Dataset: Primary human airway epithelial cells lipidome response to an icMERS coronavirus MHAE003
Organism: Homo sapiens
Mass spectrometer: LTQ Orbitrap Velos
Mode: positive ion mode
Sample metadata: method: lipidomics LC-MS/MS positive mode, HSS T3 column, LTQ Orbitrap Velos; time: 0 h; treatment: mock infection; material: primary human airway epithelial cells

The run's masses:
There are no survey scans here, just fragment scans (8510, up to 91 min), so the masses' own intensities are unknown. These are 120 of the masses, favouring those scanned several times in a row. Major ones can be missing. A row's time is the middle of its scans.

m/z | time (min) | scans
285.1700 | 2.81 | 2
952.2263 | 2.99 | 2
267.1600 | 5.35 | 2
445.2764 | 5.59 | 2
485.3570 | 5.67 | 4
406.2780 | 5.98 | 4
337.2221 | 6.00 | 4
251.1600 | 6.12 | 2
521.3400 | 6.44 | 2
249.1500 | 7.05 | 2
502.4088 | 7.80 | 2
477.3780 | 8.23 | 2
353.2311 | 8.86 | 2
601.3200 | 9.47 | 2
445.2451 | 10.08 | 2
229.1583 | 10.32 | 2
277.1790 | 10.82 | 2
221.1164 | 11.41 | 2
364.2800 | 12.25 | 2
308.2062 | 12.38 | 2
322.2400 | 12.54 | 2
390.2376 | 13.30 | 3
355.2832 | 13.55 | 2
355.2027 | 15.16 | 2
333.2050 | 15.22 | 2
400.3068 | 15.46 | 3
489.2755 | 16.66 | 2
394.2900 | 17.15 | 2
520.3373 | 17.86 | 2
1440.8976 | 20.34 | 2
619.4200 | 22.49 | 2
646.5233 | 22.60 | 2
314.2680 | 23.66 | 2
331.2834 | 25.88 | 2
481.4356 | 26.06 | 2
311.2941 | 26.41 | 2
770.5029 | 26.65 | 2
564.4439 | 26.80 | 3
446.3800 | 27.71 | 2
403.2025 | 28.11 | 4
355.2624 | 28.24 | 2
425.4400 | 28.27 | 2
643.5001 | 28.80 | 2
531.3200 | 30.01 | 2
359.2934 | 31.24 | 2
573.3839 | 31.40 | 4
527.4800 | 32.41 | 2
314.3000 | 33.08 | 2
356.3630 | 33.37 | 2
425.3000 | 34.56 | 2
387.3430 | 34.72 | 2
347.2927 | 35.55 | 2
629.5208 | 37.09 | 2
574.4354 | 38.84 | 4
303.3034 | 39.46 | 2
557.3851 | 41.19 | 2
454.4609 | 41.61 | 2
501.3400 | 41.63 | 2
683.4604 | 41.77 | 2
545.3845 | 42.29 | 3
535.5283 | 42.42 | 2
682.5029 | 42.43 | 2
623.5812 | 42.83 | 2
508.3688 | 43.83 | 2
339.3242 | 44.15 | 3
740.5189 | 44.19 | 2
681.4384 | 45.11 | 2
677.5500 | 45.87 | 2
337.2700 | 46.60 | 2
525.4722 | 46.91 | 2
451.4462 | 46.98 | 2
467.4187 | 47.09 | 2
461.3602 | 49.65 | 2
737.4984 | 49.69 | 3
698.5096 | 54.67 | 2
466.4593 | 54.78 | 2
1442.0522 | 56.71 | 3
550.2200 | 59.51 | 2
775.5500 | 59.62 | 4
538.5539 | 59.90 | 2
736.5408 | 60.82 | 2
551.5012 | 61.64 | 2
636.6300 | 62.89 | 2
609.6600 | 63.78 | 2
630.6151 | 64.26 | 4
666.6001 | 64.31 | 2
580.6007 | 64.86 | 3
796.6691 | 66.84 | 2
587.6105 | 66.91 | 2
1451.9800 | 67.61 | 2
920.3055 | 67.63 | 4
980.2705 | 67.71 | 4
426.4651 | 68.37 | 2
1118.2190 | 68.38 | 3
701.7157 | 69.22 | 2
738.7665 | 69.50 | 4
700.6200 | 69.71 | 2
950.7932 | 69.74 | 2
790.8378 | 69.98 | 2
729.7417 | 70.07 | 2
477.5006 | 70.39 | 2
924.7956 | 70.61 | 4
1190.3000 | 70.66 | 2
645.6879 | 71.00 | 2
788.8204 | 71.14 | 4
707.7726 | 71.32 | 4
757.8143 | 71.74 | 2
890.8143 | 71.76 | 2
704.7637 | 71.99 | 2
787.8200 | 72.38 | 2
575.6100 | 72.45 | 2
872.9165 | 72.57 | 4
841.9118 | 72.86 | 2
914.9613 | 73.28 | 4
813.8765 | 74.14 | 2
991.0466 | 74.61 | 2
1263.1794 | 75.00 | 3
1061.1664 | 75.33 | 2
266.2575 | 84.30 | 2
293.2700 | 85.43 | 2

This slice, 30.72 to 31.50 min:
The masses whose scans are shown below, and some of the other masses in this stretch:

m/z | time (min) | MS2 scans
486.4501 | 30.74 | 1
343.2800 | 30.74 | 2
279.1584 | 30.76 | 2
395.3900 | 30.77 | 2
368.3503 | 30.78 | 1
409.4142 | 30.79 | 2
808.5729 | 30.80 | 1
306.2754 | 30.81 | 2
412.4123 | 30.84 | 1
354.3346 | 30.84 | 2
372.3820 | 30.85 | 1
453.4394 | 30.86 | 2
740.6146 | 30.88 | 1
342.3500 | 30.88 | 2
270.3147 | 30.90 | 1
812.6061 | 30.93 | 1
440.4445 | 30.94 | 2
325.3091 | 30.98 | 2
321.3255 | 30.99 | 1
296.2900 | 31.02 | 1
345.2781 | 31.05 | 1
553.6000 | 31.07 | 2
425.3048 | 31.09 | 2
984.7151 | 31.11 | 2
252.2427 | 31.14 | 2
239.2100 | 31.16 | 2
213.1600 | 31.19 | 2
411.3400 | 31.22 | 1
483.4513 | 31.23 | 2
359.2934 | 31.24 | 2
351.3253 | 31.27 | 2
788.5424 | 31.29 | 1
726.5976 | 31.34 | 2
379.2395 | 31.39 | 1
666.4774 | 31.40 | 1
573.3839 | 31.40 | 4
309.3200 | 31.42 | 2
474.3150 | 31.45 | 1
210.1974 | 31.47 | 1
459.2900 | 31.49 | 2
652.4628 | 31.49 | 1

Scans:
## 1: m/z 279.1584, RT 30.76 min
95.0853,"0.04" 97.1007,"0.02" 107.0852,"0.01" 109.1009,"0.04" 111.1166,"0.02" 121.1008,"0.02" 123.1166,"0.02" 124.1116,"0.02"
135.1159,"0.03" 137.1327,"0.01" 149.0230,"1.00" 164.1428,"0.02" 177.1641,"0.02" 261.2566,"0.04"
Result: Formula C16H22O4, ion [M+H]+. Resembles Dibutyl phthalate (CCCCOC(=O)c1ccccc1C(=O)OCCCC) but not peak for peak; possibly an isomer.
Annotated peaks: 149.0230 C8H5O3+ | 137.1327 C10H17+ | 135.1159 C10H15+ | 123.1166 C9H15+ | 121.1008 C9H13+ | 109.1009 C8H13+ | 95.0853 C7H11+

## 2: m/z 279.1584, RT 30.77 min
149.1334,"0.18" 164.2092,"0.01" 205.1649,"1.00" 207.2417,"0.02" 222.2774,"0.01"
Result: Tentative composition C16H23O4+. Some main peaks are unassigned, so the spectrum may be mixed.

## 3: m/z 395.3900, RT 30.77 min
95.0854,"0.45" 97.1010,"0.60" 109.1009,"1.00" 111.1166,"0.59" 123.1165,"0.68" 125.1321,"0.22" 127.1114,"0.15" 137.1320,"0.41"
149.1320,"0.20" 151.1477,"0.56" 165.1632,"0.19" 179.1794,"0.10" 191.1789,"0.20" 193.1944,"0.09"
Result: Likely formula C26H50O2 ([M+H]+, ion C26H51O2+). Estimated probability 0.80.
Annotated peaks: 193.1944 C14H25+ | 191.1789 C14H23+ | 179.1794 C13H23+ | 165.1632 C12H21+ | 151.1477 C11H19+ | 149.1320 C11H17+ | 137.1320 C10H17+ | 127.1114 C8H15O+ | 125.1321 C9H17+ | 123.1165 C9H15+ | 111.1166 C8H15+ | 109.1009 C8H13+ | 97.1010 C7H13+ | 95.0854 C7H11+

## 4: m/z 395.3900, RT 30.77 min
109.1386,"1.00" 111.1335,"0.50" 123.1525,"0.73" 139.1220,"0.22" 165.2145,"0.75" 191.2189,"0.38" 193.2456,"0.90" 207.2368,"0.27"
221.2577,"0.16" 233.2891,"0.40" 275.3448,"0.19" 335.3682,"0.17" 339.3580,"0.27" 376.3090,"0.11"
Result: Composition C26H51O2+; not identified further. A better scan would help confirm this. Some main peaks are unassigned, so the spectrum may be mixed.

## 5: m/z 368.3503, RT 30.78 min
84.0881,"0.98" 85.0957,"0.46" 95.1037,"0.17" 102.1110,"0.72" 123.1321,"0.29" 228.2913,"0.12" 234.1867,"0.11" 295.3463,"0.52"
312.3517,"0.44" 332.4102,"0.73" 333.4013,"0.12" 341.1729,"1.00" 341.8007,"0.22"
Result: Tentative composition C23H46NO2+. A better scan would help confirm this. Some main peaks are unassigned, so the spectrum may be mixed.

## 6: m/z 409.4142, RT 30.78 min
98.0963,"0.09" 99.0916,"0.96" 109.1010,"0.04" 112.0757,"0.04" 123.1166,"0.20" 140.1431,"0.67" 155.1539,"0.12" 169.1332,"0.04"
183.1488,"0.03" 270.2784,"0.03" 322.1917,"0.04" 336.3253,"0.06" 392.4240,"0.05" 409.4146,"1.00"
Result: Small ions: 155.1539 C9H19N2+, 140.1431 C9H18N+, 123.1166 C9H15+, 99.0916 C5H11N2+, 98.0963 C6H12N+. Candidate ion formulas, none certain: C26H53N2O+ 0.23. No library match.

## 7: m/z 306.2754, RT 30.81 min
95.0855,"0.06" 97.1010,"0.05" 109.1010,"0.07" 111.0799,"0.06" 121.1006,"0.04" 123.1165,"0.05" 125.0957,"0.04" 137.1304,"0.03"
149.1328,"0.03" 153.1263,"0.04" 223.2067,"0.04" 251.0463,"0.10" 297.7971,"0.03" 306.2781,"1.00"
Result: Tentative composition C20H36NO+. Estimated probability 0.69.
Annotated peaks: 306.2781 precursor | 223.2067 C15H27O+ | 153.1263 C10H17O+ | 149.1328 C11H17+ | 125.0957 C8H13O+ | 123.1165 C9H15+ | 121.1006 C9H13+ | 111.0799 C7H11O+ | 109.1010 C8H13+ | 97.1010 C7H13+ | 95.0855 C7H11+

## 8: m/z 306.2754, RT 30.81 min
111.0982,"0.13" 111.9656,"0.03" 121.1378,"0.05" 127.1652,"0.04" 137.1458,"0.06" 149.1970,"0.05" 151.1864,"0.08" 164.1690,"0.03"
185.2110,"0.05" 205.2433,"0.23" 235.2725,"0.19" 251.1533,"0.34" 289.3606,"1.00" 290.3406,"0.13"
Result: Tentative composition C18H37NNaO+. Another ion of the same compound would help confirm this. Some main peaks are unassigned, so the spectrum may be mixed.

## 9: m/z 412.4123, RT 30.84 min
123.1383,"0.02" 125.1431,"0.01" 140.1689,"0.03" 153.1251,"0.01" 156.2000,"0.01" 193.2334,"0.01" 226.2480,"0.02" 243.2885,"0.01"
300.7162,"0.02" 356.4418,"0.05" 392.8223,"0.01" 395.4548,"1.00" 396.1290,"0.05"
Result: Tentative composition C26H54NO2+. Some main peaks are unassigned, so the spectrum may be mixed.

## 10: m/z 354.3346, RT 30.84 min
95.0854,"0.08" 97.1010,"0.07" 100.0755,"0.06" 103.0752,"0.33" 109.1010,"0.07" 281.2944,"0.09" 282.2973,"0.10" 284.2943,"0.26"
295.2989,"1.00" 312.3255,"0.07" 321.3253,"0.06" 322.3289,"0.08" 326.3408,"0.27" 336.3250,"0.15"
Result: Composition C22H44NO2+; not identified further. Estimated probability 0.99.
Annotated peaks: 336.3250 C22H42NO+ | 326.3408 C21H44NO+ | 312.3255 C20H42NO+ | 295.2989 C20H39O+ | 284.2943 C18H38NO+ | 109.1010 C8H13+ | 103.0752 C5H11O2+ | 100.0755 C5H10NO+ | 97.1010 C7H13+ | 95.0854 C7H11+

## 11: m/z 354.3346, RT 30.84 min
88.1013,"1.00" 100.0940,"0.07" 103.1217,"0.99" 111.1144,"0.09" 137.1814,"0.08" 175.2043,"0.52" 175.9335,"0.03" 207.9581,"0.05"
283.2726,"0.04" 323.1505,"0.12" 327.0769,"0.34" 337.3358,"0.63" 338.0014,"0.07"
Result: Tentative composition C22H44NO2+. A better scan would help confirm this. Some main peaks are unassigned, so the spectrum may be mixed.

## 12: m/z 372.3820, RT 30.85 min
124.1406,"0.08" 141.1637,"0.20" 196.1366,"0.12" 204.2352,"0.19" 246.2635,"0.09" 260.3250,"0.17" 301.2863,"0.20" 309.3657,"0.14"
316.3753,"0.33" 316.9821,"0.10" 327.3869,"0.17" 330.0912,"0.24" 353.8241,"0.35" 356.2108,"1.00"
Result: Tentative composition C23H50NO2+. Some main peaks are unassigned, so the spectrum may be mixed.

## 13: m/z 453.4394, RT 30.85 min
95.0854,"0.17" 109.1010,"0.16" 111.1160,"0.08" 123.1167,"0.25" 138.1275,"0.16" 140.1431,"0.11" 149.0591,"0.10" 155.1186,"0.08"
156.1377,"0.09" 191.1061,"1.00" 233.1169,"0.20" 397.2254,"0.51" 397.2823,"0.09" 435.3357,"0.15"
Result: Tentative composition C28H57N2O2+. Another ion of the same compound would help confirm this.

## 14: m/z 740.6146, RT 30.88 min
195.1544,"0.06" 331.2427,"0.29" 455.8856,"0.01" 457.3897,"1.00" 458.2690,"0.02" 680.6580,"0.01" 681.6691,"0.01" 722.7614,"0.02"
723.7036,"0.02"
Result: Tentative composition C47H82NO5+. Estimated probability 0.52.
Annotated peaks: 457.3897 C27H53O5+ | 331.2427 C25H31+

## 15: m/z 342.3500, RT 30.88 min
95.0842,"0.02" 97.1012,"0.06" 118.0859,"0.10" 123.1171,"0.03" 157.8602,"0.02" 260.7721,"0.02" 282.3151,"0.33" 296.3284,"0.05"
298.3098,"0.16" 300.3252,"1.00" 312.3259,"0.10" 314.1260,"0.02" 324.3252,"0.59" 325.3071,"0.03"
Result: Small ions: 118.0859 C5H12NO2+, 97.1012 C7H13+. Formula: undetermined. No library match.

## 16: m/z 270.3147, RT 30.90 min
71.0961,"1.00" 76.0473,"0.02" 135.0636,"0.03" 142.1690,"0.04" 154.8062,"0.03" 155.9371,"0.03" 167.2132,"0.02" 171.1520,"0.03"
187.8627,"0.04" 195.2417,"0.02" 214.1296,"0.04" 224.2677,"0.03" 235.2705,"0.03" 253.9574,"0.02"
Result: Composition C18H40N+; not identified further. Some main peaks are unassigned, so the spectrum may be mixed.

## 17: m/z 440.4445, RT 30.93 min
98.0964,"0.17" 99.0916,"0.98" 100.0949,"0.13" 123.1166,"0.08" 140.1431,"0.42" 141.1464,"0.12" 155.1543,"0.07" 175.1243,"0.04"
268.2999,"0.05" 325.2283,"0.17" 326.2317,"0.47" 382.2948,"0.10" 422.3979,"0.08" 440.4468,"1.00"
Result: Tentative composition C28H58NO2+. A better scan would help confirm this.

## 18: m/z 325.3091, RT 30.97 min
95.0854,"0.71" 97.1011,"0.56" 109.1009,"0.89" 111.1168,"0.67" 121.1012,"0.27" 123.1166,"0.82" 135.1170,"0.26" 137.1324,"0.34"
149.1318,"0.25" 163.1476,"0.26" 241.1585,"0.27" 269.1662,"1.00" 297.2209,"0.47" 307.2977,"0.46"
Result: Likely formula C21H40O2 ([M+H]+, ion C21H41O2+). Estimated probability 0.83.
Annotated peaks: 307.2977 C21H39O+ | 163.1476 C12H19+ | 149.1318 C11H17+ | 137.1324 C10H17+ | 135.1170 C10H15+ | 123.1166 C9H15+ | 121.1012 C9H13+ | 111.1168 C8H15+ | 109.1009 C8H13+ | 97.1011 C7H13+ | 95.0854 C7H11+

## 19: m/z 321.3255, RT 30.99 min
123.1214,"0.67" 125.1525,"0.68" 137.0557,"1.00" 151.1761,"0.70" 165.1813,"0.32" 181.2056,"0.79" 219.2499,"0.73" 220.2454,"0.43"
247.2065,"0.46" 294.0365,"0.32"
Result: Tentative composition C21H41N2+. A better scan would help confirm this. Some main peaks are unassigned, so the spectrum may be mixed.

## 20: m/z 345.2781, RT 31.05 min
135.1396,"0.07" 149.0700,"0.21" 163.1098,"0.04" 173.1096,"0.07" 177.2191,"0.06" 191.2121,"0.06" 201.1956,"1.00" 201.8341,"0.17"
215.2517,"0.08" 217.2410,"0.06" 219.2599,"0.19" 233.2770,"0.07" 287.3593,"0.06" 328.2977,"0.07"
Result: Tentative composition C23H37O2+. A better scan would help confirm this. Some main peaks are unassigned, so the spectrum may be mixed.

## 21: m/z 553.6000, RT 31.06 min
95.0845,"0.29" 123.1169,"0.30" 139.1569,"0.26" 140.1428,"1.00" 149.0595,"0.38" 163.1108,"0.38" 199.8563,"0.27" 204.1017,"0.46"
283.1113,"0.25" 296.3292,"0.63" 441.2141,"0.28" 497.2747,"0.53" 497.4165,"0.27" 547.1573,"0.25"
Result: Small ions: 140.1428 C9H18N+, 123.1169 C9H15+. Formula: undetermined. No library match.

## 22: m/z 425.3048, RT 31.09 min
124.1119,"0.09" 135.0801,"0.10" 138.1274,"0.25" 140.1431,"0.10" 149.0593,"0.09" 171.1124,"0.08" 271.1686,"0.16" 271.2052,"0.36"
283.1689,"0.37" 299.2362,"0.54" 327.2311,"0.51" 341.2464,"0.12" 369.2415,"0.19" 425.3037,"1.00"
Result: Losses from the precursor: C4H8 to 369.2415. Small ions: 140.1431 C9H18N+, 138.1274 C9H16N+, 124.1119 C8H14N+. Formula: undetermined. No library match.

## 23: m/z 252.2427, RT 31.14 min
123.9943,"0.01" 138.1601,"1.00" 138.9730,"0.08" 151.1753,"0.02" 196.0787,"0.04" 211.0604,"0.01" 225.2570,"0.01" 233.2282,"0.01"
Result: Composition C15H30N3+; not identified further. A better scan would help confirm this. Some main peaks are unassigned, so the spectrum may be mixed.

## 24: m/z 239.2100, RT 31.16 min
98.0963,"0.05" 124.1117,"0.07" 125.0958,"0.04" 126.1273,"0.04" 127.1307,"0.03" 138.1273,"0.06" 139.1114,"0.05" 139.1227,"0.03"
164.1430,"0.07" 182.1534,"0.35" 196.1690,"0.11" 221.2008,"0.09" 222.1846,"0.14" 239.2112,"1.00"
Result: Likely formula C14H26N2O ([M+H]+, ion C14H27N2O+). Estimated probability 0.72.
Annotated peaks: 239.2112 precursor | 222.1846 C14H24NO+ | 221.2008 C14H25N2+ | 196.1690 C12H22NO+ | 182.1534 C11H20NO+ | 164.1430 C11H18N+ | 139.1227 C8H15N2+ | 139.1114 C9H15O+ | 138.1273 C9H16N+ | 126.1273 C8H16N+ | 125.0958 C8H13O+ | 124.1117 C8H14N+ | 98.0963 C6H12N+

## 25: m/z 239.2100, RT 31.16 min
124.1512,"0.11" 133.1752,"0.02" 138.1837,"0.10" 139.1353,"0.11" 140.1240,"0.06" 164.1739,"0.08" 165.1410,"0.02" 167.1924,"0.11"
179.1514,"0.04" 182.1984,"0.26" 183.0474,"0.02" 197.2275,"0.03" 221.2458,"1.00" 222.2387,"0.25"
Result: Composition C14H27N2O+; not identified further. A better scan would help confirm this. Some main peaks are unassigned, so the spectrum may be mixed.

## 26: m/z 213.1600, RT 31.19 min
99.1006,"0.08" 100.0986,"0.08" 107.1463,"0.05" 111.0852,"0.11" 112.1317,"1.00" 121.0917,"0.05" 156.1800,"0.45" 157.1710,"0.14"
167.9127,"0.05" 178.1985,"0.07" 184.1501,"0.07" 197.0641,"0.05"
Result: Tentative composition C11H21N2O2+. A better scan would help confirm this. Some main peaks are unassigned, so the spectrum may be mixed.

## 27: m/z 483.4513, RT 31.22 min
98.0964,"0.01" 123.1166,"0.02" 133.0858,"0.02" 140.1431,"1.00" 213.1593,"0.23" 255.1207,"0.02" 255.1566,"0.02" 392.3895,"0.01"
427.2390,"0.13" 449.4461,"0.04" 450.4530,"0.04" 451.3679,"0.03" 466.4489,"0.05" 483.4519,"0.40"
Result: Small ions: 140.1431 C9H18N+. Candidate ion formulas, none certain: C29H59N2O3+ 0.21. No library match.

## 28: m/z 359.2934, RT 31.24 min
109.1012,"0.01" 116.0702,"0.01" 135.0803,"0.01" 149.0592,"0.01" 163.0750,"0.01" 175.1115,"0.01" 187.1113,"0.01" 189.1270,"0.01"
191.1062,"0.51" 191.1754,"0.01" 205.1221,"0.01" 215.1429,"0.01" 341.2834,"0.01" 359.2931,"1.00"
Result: Level 4: C24H39O2+.
Annotated peaks: 359.2931 precursor | 191.1062 C12H15O2+

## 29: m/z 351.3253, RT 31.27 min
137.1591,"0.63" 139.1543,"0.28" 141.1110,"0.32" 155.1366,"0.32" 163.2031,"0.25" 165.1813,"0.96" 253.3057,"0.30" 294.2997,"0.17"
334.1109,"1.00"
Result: Composition C23H43O2+; not identified further. A better scan would help confirm this. Some main peaks are unassigned, so the spectrum may be mixed.

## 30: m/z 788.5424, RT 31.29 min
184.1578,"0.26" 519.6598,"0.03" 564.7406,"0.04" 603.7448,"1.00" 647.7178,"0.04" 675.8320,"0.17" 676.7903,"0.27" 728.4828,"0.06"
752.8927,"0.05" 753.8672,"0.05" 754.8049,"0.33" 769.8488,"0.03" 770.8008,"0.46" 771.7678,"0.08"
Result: Tentative composition C42H79NO10P+. Some main peaks are unassigned, so the spectrum may be mixed.

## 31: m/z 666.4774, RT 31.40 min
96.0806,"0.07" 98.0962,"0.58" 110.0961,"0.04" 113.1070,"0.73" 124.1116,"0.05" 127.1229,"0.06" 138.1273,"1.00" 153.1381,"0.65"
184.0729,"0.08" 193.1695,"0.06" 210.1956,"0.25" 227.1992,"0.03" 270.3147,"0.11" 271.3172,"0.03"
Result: Small ions: 153.1381 C9H17N2+, 138.1273 C9H16N+, 127.1229 C7H15N2+, 124.1116 C8H14N+, 113.1070 C6H13N2+, 98.0962 C6H12N+, 96.0806 C6H10N+. Formula: undetermined. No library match.

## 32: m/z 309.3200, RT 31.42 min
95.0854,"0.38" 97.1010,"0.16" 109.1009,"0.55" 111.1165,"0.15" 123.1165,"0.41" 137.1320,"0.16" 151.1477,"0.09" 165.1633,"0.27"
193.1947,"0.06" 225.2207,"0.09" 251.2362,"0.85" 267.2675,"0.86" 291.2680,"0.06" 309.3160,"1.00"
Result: Small ions: 109.1009 C8H13+, 97.1010 C7H13+, 95.0854 C7H11+. Formula: undetermined. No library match.

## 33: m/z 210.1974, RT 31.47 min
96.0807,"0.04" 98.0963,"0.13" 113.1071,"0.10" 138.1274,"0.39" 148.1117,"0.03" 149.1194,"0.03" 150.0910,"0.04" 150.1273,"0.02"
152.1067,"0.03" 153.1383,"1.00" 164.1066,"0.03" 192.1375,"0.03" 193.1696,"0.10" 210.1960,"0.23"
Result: Likely formula C12H23N3 ([M+H]+, ion C12H24N3+). Estimated probability 0.85.
Annotated peaks: 210.1960 precursor | 193.1696 C12H21N2+ | 153.1383 C9H17N2+ | 138.1274 C9H16N+ | 113.1071 C6H13N2+ | 98.0963 C6H12N+ | 96.0807 C6H10N+

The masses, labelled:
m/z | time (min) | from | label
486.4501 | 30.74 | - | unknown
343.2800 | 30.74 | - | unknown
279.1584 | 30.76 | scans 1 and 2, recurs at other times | tentatively Dibutyl phthalate or an isomer, C16H22O4 [M+H]+, usually a lab contaminant (perhaps background, or a peak's tail)
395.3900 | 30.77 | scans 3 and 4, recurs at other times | probably C26H50O2 [M+H]+ (perhaps background, or a peak's tail)
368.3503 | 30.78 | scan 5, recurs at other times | tentatively C23H46NO2+ (the spectrum may be mixed) (perhaps background, or a peak's tail)
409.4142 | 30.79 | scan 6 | unknown
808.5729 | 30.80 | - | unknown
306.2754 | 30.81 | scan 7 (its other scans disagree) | tentatively C20H36NO+
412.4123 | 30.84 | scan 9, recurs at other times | tentatively C26H54NO2+ (the spectrum may be mixed) (perhaps background, or a peak's tail)
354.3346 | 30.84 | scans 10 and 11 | C22H44NO2+
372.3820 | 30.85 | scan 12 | tentatively C23H50NO2+ (the spectrum may be mixed)
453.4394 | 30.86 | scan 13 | tentatively C28H57N2O2+
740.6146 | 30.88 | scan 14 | tentatively C47H82NO5+
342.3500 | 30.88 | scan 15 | unknown
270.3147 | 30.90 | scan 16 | probably C18H40N+ (the spectrum may be mixed)
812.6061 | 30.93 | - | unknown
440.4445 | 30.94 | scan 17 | tentatively C28H58NO2+
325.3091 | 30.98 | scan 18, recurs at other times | probably C21H40O2 [M+H]+ (perhaps background, or a peak's tail)
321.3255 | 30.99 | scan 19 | tentatively C21H41N2+ (the spectrum may be mixed)
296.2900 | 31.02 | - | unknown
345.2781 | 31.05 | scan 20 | tentatively C23H37O2+ (the spectrum may be mixed)
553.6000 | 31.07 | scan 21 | unknown
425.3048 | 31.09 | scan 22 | unknown
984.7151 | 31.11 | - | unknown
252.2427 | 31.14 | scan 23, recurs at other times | probably C15H30N3+ (the spectrum may be mixed) (perhaps background, or a peak's tail)
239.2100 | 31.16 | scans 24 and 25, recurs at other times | probably C14H26N2O [M+H]+ (perhaps background, or a peak's tail)
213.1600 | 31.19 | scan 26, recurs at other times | tentatively C11H21N2O2+ (the spectrum may be mixed) (perhaps background, or a peak's tail)
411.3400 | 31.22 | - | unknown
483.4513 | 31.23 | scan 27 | unknown
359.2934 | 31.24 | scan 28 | C24H39O2+
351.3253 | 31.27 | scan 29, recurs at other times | probably C23H43O2+ (the spectrum may be mixed) (perhaps background, or a peak's tail)
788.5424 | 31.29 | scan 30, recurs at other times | tentatively C42H79NO10P+ (the spectrum may be mixed) (perhaps background, or a peak's tail)
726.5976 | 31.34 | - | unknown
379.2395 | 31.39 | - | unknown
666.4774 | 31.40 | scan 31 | unknown
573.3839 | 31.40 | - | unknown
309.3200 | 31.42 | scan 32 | unknown
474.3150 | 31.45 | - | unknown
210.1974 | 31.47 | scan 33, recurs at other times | probably C12H23N3 [M+H]+ (perhaps background, or a peak's tail)
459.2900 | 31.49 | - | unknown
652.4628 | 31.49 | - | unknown